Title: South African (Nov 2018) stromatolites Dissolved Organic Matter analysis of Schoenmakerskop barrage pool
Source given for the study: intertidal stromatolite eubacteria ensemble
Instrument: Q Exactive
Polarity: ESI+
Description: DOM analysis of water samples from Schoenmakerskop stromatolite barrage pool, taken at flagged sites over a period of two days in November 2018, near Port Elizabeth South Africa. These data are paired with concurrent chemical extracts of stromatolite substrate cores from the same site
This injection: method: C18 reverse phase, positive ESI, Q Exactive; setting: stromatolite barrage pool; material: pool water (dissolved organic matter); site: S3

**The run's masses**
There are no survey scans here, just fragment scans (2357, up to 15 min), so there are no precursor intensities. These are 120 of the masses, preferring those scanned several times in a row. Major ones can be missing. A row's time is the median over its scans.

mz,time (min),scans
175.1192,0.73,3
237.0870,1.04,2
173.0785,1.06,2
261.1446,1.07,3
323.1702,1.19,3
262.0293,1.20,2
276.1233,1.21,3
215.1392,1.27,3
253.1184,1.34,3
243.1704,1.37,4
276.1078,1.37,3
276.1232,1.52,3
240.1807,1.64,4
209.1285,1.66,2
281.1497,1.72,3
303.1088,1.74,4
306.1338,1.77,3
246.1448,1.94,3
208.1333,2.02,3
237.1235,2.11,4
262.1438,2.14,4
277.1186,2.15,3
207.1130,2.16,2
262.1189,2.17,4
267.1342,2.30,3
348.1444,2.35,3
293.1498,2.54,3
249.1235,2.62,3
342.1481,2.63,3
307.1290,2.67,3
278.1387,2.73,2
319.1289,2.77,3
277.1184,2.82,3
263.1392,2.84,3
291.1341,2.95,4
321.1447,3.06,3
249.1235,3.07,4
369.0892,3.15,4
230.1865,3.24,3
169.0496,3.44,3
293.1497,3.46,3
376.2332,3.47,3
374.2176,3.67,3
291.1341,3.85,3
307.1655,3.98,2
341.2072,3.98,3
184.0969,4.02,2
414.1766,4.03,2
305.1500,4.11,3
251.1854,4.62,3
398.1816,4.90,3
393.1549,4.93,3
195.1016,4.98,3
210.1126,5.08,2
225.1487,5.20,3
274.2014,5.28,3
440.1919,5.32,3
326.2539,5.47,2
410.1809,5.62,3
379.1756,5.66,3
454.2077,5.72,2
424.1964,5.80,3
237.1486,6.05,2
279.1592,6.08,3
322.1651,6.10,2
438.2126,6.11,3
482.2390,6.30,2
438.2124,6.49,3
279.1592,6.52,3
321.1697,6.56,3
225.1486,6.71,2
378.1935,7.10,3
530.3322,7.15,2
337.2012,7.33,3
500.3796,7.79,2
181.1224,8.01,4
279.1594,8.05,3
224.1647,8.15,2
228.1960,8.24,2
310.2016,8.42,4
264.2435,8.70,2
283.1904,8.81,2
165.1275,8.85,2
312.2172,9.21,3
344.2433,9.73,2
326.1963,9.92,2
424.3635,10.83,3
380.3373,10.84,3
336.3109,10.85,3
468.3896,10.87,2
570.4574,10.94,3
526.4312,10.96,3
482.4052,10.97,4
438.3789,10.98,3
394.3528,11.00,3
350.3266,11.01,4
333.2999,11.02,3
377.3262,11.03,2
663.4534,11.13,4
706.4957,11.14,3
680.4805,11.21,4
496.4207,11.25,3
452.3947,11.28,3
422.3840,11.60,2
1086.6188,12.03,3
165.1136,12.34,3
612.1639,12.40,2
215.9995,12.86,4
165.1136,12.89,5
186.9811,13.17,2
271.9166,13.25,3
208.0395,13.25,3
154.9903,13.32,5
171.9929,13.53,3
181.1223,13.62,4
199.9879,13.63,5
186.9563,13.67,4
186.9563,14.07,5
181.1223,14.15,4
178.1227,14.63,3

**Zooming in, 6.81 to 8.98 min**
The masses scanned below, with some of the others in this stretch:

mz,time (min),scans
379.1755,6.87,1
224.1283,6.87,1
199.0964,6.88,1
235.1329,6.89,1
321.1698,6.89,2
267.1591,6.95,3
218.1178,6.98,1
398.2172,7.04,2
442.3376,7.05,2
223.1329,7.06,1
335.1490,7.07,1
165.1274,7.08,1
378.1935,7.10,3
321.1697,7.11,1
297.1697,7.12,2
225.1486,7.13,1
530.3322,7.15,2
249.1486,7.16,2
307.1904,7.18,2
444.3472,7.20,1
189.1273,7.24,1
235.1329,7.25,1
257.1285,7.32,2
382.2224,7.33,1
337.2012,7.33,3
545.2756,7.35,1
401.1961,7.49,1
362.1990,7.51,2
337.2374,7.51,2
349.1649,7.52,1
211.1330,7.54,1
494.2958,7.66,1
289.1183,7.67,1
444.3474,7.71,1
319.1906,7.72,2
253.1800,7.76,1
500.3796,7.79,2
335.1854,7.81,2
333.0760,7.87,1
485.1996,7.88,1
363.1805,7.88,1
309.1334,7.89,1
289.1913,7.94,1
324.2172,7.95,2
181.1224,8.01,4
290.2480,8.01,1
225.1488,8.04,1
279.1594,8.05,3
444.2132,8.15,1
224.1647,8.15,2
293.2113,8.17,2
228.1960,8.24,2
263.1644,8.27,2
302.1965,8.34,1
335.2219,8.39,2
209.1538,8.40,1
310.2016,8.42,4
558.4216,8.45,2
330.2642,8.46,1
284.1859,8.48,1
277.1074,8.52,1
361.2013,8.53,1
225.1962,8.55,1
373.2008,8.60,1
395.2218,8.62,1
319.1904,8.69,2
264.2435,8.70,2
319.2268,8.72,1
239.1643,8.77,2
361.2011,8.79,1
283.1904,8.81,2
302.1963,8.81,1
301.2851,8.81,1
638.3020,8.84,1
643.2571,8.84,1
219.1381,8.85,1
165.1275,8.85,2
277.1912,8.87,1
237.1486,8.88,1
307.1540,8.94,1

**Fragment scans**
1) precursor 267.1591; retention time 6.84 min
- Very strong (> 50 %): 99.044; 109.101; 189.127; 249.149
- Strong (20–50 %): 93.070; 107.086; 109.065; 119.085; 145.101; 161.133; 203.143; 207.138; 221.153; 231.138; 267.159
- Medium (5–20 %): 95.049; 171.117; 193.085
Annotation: Ion formula C15H23O4+; adduct and structure open.
Peaks: 267.159 C15H23O4+ (precursor); 249.149 C15H21O3+; 231.138 C15H19O2+; 221.153 C14H21O2+; 207.138 C13H19O2+; 203.143 C14H19O+; 193.085 C11H13O3+; 189.127 C13H17O+; 171.117 C13H15+; 161.133 C12H17+; 145.101 C11H13+; 119.085 C9H11+; 109.101 C8H13+; 109.065 C7H9O+; 107.086 C8H11+; 99.044 C5H7O2+; 95.049 C6H7O+; 93.070 C7H9+

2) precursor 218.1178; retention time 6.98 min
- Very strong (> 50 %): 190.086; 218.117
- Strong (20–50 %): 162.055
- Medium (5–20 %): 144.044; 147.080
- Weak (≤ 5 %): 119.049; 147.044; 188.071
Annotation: C13H16NO2+; most likely C13H15NO2 as [M+H]+. No structure assigned.
Peaks: 218.117 C13H16NO2+ (precursor); 190.086 C11H12NO2+; 162.055 C9H8NO2+; 147.080 C10H11O+; 147.044 C9H7O2+; 144.044 C9H6NO+
Candidates for C13H15NO2 [M+H]+, with the chance of each: 2,4-diethoxyquinoline, CCOc1cc(OCC)c2ccccc2n1 (0.22); something else (0.78)

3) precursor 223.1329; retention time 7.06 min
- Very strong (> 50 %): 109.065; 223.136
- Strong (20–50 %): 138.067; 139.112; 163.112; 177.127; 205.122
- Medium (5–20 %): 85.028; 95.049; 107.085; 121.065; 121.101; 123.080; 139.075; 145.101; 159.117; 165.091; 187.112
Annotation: Ion formula C13H19O3+; adduct and structure open.
Peaks: 205.122 C13H17O2+; 187.112 C13H15O+; 177.127 C12H17O+; 165.091 C10H13O2+; 163.112 C11H15O+; 159.117 C12H15+; 145.101 C11H13+; 139.112 C9H15O+; 139.075 C8H11O2+; 138.067 C8H10O2+•; 123.080 C8H11O+; 121.065 C8H9O+; 109.065 C7H9O+; 107.085 C8H11+; 95.049 C6H7O+; 85.028 C4H5O2+

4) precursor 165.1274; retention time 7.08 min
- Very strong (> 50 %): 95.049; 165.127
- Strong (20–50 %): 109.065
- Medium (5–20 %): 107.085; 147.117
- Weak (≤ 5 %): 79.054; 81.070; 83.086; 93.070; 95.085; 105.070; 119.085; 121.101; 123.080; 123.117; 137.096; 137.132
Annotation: Ion formula C11H17O+; adduct and structure open.
Peaks: 165.127 C11H17O+ (precursor); 147.117 C11H15+; 109.065 C7H9O+; 107.085 C8H11+; 105.070 C8H9+; 95.049 C6H7O+

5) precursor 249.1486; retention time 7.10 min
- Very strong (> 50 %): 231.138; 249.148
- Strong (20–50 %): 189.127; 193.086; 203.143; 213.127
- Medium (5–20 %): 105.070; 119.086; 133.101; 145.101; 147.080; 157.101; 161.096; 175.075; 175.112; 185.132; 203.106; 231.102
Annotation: Ion formula C15H21O3+; adduct and structure open.
Peaks: 249.148 C15H21O3+ (precursor); 231.138 C15H19O2+; 213.127 C15H17O+; 203.143 C14H19O+; 203.106 C13H15O2+; 193.086 C11H13O3+; 189.127 C13H17O+; 185.132 C14H17+; 175.112 C12H15O+; 175.075 C11H11O2+; 161.096 C11H13O+; 157.101 C12H13+; 147.080 C10H11O+; 145.101 C11H13+; 119.086 C9H11+; 105.070 C8H9+

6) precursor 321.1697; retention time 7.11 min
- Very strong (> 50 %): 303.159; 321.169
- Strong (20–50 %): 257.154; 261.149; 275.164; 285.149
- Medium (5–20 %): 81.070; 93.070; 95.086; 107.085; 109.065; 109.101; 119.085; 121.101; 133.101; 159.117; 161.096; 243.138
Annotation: C18H25O5+; most likely C18H24O5 as [M+H]+. No structure assigned.
Peaks: 321.169 C18H25O5+ (precursor); 303.159 C18H23O4+; 285.149 C18H21O3+; 275.164 C17H23O3+; 261.149 C16H21O3+; 257.154 C17H21O2+; 243.138 C16H19O2+; 161.096 C11H13O+; 159.117 C12H15+; 119.085 C9H11+; 109.101 C8H13+; 109.065 C7H9O+; 107.085 C8H11+; 95.086 C7H11+; 93.070 C7H9+; 81.070 C6H9+

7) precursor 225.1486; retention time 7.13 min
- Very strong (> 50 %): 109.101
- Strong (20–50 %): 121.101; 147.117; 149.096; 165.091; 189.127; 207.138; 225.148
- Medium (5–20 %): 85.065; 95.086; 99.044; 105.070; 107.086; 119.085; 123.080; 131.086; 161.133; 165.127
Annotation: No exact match. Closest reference: 7-methylidene-10-oxo-4-propan-2-ylundec-5-enoic acid, C=C(C=CC(CCC(=O)O)C(C)C)CCC(C)=O ([M+H]+ 253.1798), shifted by -28.0313 (-C2H4). Formula C13H20O3, [M+H]+. Treat the relationship as a lead only.
Peaks: 225.148 C13H21O3+ (precursor); 207.138 C13H19O2+; 189.127 C13H17O+; 165.127 C11H17O+; 165.091 C10H13O2+; 161.133 C12H17+; 149.096 C10H13O+; 147.117 C11H15+; 131.086 C10H11+; 123.080 C8H11O+; 119.085 C9H11+; 109.101 C8H13+; 107.086 C8H11+; 105.070 C8H9+; 99.044 C5H7O2+; 95.086 C7H11+; 85.065 C5H9O+

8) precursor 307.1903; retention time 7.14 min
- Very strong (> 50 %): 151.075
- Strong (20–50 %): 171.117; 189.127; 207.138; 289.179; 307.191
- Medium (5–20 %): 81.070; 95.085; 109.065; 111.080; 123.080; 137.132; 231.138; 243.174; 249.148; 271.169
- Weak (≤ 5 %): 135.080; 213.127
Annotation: Ion formula C18H27O4+; adduct and structure open.
Peaks: 307.191 C18H27O4+ (precursor); 289.179 C18H25O3+; 271.169 C18H23O2+; 249.148 C15H21O3+; 243.174 C17H23O+; 231.138 C15H19O2+; 213.127 C15H17O+; 207.138 C13H19O2+; 189.127 C13H17O+; 171.117 C13H15+; 151.075 C9H11O2+; 137.132 C10H17+; 135.080 C9H11O+; 123.080 C8H11O+; 111.080 C7H11O+; 109.065 C7H9O+; 95.085 C7H11+; 81.070 C6H9+

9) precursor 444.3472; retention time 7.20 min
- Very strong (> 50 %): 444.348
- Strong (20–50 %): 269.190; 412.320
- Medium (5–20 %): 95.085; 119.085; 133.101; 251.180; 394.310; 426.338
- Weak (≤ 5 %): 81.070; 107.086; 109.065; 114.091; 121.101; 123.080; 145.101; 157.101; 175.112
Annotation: Ion formula C28H46NO3+; adduct and structure open. Likely class: Steroids and steroid derivatives.
Peaks: 444.348 C28H46NO3+ (precursor); 426.338 C28H44NO2+; 412.320 C27H42NO2+; 394.310 C27H40NO+; 269.190 C19H25O+; 175.112 C12H15O+; 157.101 C12H13+; 145.101 C11H13+; 123.080 C8H11O+; 119.085 C9H11+; 114.091 C6H12NO+; 109.065 C7H9O+; 107.086 C8H11+; 95.085 C7H11+; 81.070 C6H9+

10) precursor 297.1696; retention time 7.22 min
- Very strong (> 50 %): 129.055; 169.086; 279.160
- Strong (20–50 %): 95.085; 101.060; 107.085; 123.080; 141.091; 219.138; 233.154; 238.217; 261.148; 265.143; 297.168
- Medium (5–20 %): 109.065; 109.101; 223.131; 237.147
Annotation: Ion formula C16H25O5+; adduct and structure open.
Peaks: 297.168 C16H25O5+ (precursor); 265.143 C15H21O4+; 261.148 C16H21O3+; 233.154 C15H21O2+; 219.138 C14H19O2+; 169.086 C9H13O3+; 141.091 C8H13O2+; 129.055 C6H9O3+; 123.080 C8H11O+; 109.101 C8H13+; 109.065 C7H9O+; 107.085 C8H11+; 101.060 C5H9O2+; 95.085 C7H11+

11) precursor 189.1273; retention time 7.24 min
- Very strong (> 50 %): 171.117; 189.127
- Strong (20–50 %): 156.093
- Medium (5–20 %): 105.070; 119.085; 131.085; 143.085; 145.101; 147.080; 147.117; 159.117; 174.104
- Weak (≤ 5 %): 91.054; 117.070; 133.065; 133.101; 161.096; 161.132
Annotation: Ion formula C13H17O+; adduct and structure open.
Peaks: 189.127 C13H17O+ (precursor); 174.104 C12H14O+•; 171.117 C13H15+; 161.096 C11H13O+; 159.117 C12H15+; 156.093 C12H12+•; 147.117 C11H15+; 147.080 C10H11O+; 145.101 C11H13+; 143.085 C11H11+; 133.065 C9H9O+; 131.085 C10H11+; 119.085 C9H11+; 105.070 C8H9+; 91.054 C7H7+

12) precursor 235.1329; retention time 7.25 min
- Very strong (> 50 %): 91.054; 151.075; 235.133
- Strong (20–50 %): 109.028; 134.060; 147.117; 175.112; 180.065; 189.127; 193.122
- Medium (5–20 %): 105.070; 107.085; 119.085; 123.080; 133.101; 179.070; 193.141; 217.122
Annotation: Ion formula C14H19O3+; adduct and structure open.
Peaks: 235.133 C14H19O3+ (precursor); 217.122 C14H17O2+; 193.122 C12H17O2+; 189.127 C13H17O+; 179.070 C10H11O3+; 175.112 C12H15O+; 151.075 C9H11O2+; 147.117 C11H15+; 123.080 C8H11O+; 119.085 C9H11+; 109.028 C6H5O2+; 107.085 C8H11+; 105.070 C8H9+; 91.054 C7H7+

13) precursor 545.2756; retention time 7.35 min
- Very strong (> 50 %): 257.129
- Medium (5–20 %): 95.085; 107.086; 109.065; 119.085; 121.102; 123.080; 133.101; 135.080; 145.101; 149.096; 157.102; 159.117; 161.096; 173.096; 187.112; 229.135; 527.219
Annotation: By mass alone: 159.117 C12H15+, 149.096 C10H13O+, 145.101 C11H13+, 135.080 C9H11O+, 123.080 C8H11O+, 119.085 C9H11+, 109.065 C7H9O+, 107.086 C8H11+, 95.085 C7H11+.

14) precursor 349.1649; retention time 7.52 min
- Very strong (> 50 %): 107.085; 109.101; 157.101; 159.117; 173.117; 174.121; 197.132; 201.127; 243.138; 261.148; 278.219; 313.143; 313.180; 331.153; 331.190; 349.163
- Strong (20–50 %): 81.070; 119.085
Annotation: Ion formula probably C19H25O6+.
Peaks: 349.163 C19H25O6+ (precursor); 331.153 C19H23O5+; 313.143 C19H21O4+; 261.148 C16H21O3+; 243.138 C16H19O2+; 201.127 C14H17O+; 197.132 C15H17+; 173.117 C9H17O3+; 159.117 C12H15+; 157.101 C12H13+; 119.085 C9H11+; 109.101 C8H13+; 107.085 C8H11+; 81.070 C6H9+

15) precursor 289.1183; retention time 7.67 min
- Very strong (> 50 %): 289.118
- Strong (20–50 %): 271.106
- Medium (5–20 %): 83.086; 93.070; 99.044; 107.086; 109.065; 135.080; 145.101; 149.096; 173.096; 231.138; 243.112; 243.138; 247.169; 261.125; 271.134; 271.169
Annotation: C15H17N2O4+; most likely C15H16N2O4 as [M+H]+. No structure assigned.
Peaks: 289.118 C15H17N2O4+ (precursor); 243.112 C14H15N2O2+; 173.096 C12H13O+; 149.096 C10H13O+; 145.101 C11H13+; 135.080 C9H11O+; 109.065 C7H9O+; 107.086 C8H11+; 99.044 C5H7O2+; 93.070 C7H9+; 83.086 C6H11+
Candidates for C15H16N2O4 [M+H]+, with the chance of each: Apaziquone, Cn1c(C=CCO)c(CO)c2c1C(=O)C=C(N1CC1)C2=O (0.34); something else (0.66)

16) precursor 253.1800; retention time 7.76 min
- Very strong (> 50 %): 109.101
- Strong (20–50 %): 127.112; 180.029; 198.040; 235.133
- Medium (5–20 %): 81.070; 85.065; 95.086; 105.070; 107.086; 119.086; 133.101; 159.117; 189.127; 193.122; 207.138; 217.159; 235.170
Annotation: C15H25O3+; most likely C15H24O3 as [M+H]+. No structure assigned.
Peaks: 235.170 C15H23O2+; 217.159 C15H21O+; 207.138 C13H19O2+; 193.122 C12H17O2+; 189.127 C13H17O+; 159.117 C12H15+; 127.112 C8H15O+; 119.086 C9H11+; 109.101 C8H13+; 107.086 C8H11+; 105.070 C8H9+; 95.086 C7H11+; 85.065 C5H9O+; 81.070 C6H9+

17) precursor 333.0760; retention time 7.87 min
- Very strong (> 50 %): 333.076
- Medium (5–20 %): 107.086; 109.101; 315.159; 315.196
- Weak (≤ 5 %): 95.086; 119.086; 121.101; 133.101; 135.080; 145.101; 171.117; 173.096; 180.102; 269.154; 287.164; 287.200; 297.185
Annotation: By mass alone: 135.080 C9H11O+, 119.086 C9H11+, 109.101 C8H13+, 107.086 C8H11+, 95.086 C7H11+.

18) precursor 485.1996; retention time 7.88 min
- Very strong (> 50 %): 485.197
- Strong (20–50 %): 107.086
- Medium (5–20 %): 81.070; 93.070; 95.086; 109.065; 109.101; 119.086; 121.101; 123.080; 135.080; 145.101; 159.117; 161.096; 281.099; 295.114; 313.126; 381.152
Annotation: C21H34NaO11+; most likely C21H34O11 as [M+Na]+. No structure assigned. Likely class: Carboxylic acids and derivatives. This scan alone may not settle the call.
Peaks: 485.197 C21H34NaO11+ (precursor); 381.152 C17H26NaO8+; 313.126 C13H22NaO7+; 295.114 C13H20NaO6+; 281.099 C12H18NaO6+; 161.096 C11H13O+; 159.117 C12H15+; 145.101 C11H13+; 135.080 C9H11O+; 123.080 C8H11O+; 119.086 C9H11+; 109.101 C8H13+; 109.065 C7H9O+; 107.086 C8H11+; 95.086 C7H11+; 93.070 C7H9+; 81.070 C6H9+
Candidates for C21H34O11 [M+Na]+, with the chance of each: COC(=O)CC(C)OC(=O)CC(C)OC(=O)CC(C)OC(=O)CC(C)OC(=O)CC(C)O (in silico) (0.21); something else (0.79)

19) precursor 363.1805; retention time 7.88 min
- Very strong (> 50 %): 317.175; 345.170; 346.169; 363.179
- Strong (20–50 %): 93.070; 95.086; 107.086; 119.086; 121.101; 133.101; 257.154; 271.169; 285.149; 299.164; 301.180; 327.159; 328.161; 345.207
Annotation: C20H27O6+; most likely C20H26O6 as [M+H]+. No structure assigned.
Peaks: 363.179 C20H27O6+ (precursor); 345.170 C20H25O5+; 327.159 C20H23O4+; 317.175 C19H25O4+; 301.180 C19H25O3+; 299.164 C19H23O3+; 285.149 C18H21O3+; 271.169 C18H23O2+; 257.154 C17H21O2+; 119.086 C9H11+; 107.086 C8H11+; 95.086 C7H11+; 93.070 C7H9+

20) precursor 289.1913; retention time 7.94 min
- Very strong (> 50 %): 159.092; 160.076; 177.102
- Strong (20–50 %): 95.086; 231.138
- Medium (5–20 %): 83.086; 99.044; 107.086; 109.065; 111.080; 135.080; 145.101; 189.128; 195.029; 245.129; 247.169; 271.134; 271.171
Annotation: Formula candidates: C17H25N2O2+ 0.56. Top candidate: [M+H]+ of C17H24N2O2. Assuming C17H25N2O2+: assigned ions: 247.169 C16H23O2+, 245.129 C14H17N2O2+, 231.138 C15H19O2+, 189.128 C13H17O+, 177.102 C10H13N2O+, 160.076 C10H10NO+, 159.092 C10H11N2+, 145.101 C11H13+, 135.080 C9H11O+, 111.080 C7H11O+, 109.065 C7H9O+, 107.086 C8H11+, 99.044 C5H7O2+, 95.086 C7H11+, 83.086 C6H11+.

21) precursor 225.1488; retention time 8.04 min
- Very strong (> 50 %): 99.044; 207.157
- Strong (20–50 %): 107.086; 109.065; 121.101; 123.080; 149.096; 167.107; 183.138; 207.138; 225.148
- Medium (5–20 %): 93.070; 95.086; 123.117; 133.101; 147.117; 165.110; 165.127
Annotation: C13H21O3+; most likely C13H20O3 as [M+H]+. No structure assigned.
Peaks: 225.148 C13H21O3+ (precursor); 207.138 C13H19O2+; 183.138 C11H19O2+; 167.107 C10H15O2+; 165.127 C11H17O+; 149.096 C10H13O+; 147.117 C11H15+; 123.117 C9H15+; 123.080 C8H11O+; 109.065 C7H9O+; 107.086 C8H11+; 99.044 C5H7O2+; 95.086 C7H11+; 93.070 C7H9+

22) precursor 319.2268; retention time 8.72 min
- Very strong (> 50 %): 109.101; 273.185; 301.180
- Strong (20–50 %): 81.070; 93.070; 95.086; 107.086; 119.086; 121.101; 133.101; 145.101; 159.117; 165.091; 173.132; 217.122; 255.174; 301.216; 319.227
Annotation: C20H31O3+; most likely C20H30O3 as [M+H]+. No structure assigned.
Peaks: 319.227 C20H31O3+ (precursor); 301.216 C20H29O2+; 273.185 C18H25O2+; 255.174 C18H23O+; 217.122 C14H17O2+; 173.132 C13H17+; 165.091 C10H13O2+; 159.117 C12H15+; 145.101 C11H13+; 119.086 C9H11+; 109.101 C8H13+; 107.086 C8H11+; 95.086 C7H11+; 93.070 C7H9+; 81.070 C6H9+

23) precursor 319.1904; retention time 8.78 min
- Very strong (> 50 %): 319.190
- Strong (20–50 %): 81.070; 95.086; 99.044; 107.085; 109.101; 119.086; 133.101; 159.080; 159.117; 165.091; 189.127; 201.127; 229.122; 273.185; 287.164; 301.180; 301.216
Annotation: Ion formula C19H27O4+; adduct and structure open.
Peaks: 319.190 C19H27O4+ (precursor); 301.180 C19H25O3+; 287.164 C18H23O3+; 273.185 C18H25O2+; 229.122 C15H17O2+; 201.127 C14H17O+; 189.127 C13H17O+; 165.091 C10H13O2+; 159.117 C12H15+; 159.080 C11H11O+; 119.086 C9H11+; 109.101 C8H13+; 107.085 C8H11+; 99.044 C5H7O2+; 95.086 C7H11+; 81.070 C6H9+

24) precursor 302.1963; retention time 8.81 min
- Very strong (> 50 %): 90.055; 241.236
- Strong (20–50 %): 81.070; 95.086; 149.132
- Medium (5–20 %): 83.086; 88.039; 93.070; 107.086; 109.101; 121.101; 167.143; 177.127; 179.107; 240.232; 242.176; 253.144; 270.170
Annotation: C15H28NO5+; most likely C15H27NO5 as [M+H]+. No structure assigned. Likely class: Carboxylic acids and derivatives.
Peaks: 270.170 C14H24NO4+; 253.144 C14H21O4+; 242.176 C13H24NO3+; 177.127 C12H17O+; 167.143 C11H19O+; 149.132 C11H17+; 109.101 C8H13+; 107.086 C8H11+; 95.086 C7H11+; 93.070 C7H9+; 90.055 C3H8NO2+; 88.039 C3H6NO2+; 83.086 C6H11+; 81.070 C6H9+

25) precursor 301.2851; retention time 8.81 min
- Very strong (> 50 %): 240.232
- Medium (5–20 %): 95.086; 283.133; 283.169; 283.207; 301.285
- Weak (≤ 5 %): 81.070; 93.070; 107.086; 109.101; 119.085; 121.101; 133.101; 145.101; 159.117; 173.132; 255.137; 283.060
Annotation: C17H37N2O2+; most likely C17H36N2O2 as [M+H]+. No structure assigned.
Peaks: 301.285 C17H37N2O2+ (precursor); 240.232 C15H30NO+; 145.101 C11H13+; 109.101 C8H13+; 95.086 C7H11+; 93.070 C7H9+
Candidates for C17H36N2O2 [M+H]+, with the chance of each: lauramidopropyl dimethylamine oxide, CCCCCCCCCCCC(=O)NCCC[N+](C)(C)[O-] (0.49); something else (0.51)

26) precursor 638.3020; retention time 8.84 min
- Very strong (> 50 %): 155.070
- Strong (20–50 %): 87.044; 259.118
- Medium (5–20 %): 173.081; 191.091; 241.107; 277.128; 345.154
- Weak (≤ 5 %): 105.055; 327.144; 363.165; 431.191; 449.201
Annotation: Likely CC(O)CC(=O)OC(C)CC(=O)OC(C)CC(=O)OC(C)CC(=O)OC(C)CC(=O)OC(C)CC(=O)OC(C)CC(=O)O (C28H44O15, [M+NH4]+). Likely class: Carboxylic acids and derivatives.
Peaks: 363.165 C16H27O9+; 345.154 C16H25O8+; 277.128 C12H21O7+; 259.118 C12H19O6+; 241.107 C12H17O5+; 191.091 C8H15O5+; 173.081 C8H13O4+; 155.070 C8H11O3+; 87.044 C4H7O2+
Candidates for C28H44O15 [M+NH4]+, with the chance of each: CC(O)CC(=O)OC(C)CC(=O)OC(C)CC(=O)OC(C)CC(=O)OC(C)CC(=O)OC(C)CC(=O)OC(C)CC(=O)O (0.75); something else (0.25)

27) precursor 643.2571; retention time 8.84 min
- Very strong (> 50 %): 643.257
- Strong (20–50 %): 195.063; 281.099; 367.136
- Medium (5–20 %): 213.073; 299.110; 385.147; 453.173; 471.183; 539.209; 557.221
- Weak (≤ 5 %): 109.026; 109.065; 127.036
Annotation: Elutes with scan 26, and together they fit one molecule, C28H44O15, as [M+NH4]+ there and [M+Na]+ here. Likely CC(O)CC(=O)OC(C)CC(=O)OC(C)CC(=O)OC(C)CC(=O)OC(C)CC(=O)OC(C)CC(=O)OC(C)CC(=O)O (C28H44O15, [M+Na]+). Likely class: Carboxylic acids and derivatives.
Peaks: 643.257 C28H44NaO15+ (precursor); 557.221 C24H38NaO13+; 539.209 C24H36NaO12+; 471.183 C20H32NaO11+; 453.173 C20H30NaO10+; 385.147 C16H26NaO9+; 367.136 C16H24NaO8+; 299.110 C12H20NaO7+; 281.099 C12H18NaO6+; 213.073 C8H14NaO5+; 195.063 C8H12NaO4+
Candidates for C28H44O15 [M+Na]+, with the chance of each: CC(O)CC(=O)OC(C)CC(=O)OC(C)CC(=O)OC(C)CC(=O)OC(C)CC(=O)OC(C)CC(=O)OC(C)CC(=O)O (0.80); something else (0.20)

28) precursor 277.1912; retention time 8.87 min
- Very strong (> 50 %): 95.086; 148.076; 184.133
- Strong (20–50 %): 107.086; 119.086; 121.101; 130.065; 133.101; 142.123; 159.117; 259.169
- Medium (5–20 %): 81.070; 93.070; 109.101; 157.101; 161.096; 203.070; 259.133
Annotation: C16H25N2O2+; most likely C16H24N2O2 as [M+H]+. No structure assigned.
Peaks: 184.133 C10H18NO2+; 161.096 C11H13O+; 159.117 C12H15+; 157.101 C12H13+; 148.076 C9H10NO+; 142.123 C8H16NO+; 130.065 C9H8N+; 119.086 C9H11+; 109.101 C8H13+; 107.086 C8H11+; 95.086 C7H11+; 93.070 C7H9+; 81.070 C6H9+

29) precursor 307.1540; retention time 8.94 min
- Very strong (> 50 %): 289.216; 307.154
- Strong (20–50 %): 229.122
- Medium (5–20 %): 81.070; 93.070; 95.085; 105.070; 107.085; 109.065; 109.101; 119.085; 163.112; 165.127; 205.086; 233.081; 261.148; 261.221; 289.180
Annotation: C17H23O5+; most likely C17H22O5 as [M+H]+. No structure assigned.
Peaks: 307.154 C17H23O5+ (precursor); 261.148 C16H21O3+; 233.081 C13H13O4+; 229.122 C15H17O2+; 205.086 C12H13O3+; 165.127 C11H17O+; 163.112 C11H15O+; 119.085 C9H11+; 109.101 C8H13+; 109.065 C7H9O+; 107.085 C8H11+; 105.070 C8H9+; 95.085 C7H11+; 93.070 C7H9+; 81.070 C6H9+

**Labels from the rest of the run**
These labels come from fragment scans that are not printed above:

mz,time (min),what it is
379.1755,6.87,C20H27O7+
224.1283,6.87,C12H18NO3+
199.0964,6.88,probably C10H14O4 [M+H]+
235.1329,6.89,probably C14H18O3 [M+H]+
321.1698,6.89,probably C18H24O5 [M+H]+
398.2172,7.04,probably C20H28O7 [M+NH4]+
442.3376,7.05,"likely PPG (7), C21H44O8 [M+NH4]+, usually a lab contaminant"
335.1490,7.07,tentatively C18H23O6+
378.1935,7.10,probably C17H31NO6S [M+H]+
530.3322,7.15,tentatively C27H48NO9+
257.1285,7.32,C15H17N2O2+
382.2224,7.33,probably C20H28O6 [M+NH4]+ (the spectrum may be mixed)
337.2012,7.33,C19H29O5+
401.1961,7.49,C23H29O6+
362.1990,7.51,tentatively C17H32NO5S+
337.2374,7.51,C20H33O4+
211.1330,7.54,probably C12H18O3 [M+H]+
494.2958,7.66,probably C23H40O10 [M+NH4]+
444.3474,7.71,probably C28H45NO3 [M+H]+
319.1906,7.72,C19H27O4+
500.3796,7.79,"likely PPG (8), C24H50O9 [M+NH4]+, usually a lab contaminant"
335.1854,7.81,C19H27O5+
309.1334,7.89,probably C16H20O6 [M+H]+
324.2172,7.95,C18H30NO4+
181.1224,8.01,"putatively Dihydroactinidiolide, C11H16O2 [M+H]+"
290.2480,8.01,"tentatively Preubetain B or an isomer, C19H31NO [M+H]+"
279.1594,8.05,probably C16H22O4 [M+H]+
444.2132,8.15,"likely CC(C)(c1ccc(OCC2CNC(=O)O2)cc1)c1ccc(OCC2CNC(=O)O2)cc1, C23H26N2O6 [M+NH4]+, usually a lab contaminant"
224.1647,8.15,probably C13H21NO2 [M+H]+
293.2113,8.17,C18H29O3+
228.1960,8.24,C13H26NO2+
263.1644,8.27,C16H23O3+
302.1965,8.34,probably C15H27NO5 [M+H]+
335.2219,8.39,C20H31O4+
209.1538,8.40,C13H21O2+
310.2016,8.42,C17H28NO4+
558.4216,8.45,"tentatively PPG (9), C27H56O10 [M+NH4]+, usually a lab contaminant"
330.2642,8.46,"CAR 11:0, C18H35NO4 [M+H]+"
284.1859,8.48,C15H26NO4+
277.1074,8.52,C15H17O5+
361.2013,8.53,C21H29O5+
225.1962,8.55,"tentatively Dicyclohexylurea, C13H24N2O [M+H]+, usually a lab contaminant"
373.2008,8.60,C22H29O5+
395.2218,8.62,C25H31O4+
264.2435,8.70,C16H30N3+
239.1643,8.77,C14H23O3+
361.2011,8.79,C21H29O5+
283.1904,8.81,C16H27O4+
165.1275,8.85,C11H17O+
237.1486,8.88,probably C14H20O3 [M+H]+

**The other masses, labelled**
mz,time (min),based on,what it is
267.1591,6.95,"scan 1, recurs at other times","C15H23O4+ (perhaps background, or a peak's tail)"
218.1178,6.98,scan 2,probably C13H15NO2 [M+H]+
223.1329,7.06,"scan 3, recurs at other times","C13H19O3+ (perhaps background, or a peak's tail)"
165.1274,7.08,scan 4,C11H17O+
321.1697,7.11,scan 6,probably C18H24O5 [M+H]+
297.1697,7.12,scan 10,C16H25O5+
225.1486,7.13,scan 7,probably C13H20O3 [M+H]+
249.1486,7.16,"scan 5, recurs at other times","C15H21O3+ (perhaps background, or a peak's tail)"
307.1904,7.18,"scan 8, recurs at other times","C18H27O4+ (perhaps background, or a peak's tail)"
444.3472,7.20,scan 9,C28H46NO3+
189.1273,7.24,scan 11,C13H17O+
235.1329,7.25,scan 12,C14H19O3+
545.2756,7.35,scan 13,unknown
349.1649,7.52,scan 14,tentatively C19H25O6+
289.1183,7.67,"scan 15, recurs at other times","probably C15H16N2O4 [M+H]+ (perhaps background, or a peak's tail)"
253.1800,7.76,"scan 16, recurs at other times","probably C15H24O3 [M+H]+ (perhaps background, or a peak's tail)"
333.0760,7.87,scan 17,unknown
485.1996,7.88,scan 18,probably C21H34O11 [M+Na]+
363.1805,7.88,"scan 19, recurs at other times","probably C20H26O6 [M+H]+ (perhaps background, or a peak's tail)"
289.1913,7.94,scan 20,unknown
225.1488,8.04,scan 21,probably C13H20O3 [M+H]+
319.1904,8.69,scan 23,C19H27O4+
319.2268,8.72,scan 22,probably C20H30O3 [M+H]+
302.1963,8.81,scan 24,probably C15H27NO5 [M+H]+
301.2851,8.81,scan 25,probably C17H36N2O2 [M+H]+
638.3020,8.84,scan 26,"likely CC(O)CC(=O)OC(C)CC(=O)OC(C)CC(=O)OC(C)CC(=O)OC(C)CC(=O)OC(C)CC(=O)OC(C)CC(=O)O, C28H44O15 [M+NH4]+, usually a lab contaminant"
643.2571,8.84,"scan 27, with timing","probably [M+Na]+ of the molecule that gives 638.3020 (C28H44O15), usually a lab contaminant"
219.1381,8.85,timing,probably [M+H-H2O]+ of the molecule that gives 237.1486 (C14H20O3)
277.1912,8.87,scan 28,probably C16H24N2O2 [M+H]+
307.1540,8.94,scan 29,probably C17H22O5 [M+H]+

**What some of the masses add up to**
- At 8.84 min, 2 masses probably come from one molecule, likely CC(O)CC(=O)OC(C)CC(=O)OC(C)CC(=O)OC(C)CC(=O)OC(C)CC(=O)OC(C)CC(=O)OC(C)CC(=O)O (C28H44O15), usually a lab contaminant: 638.3020 [M+NH4]+ and 643.2571 [M+Na]+.
- At 8.88 min, 2 masses probably come from one molecule, C14H20O3: 237.1486 [M+H]+ and 219.1381 [M+H-H2O]+.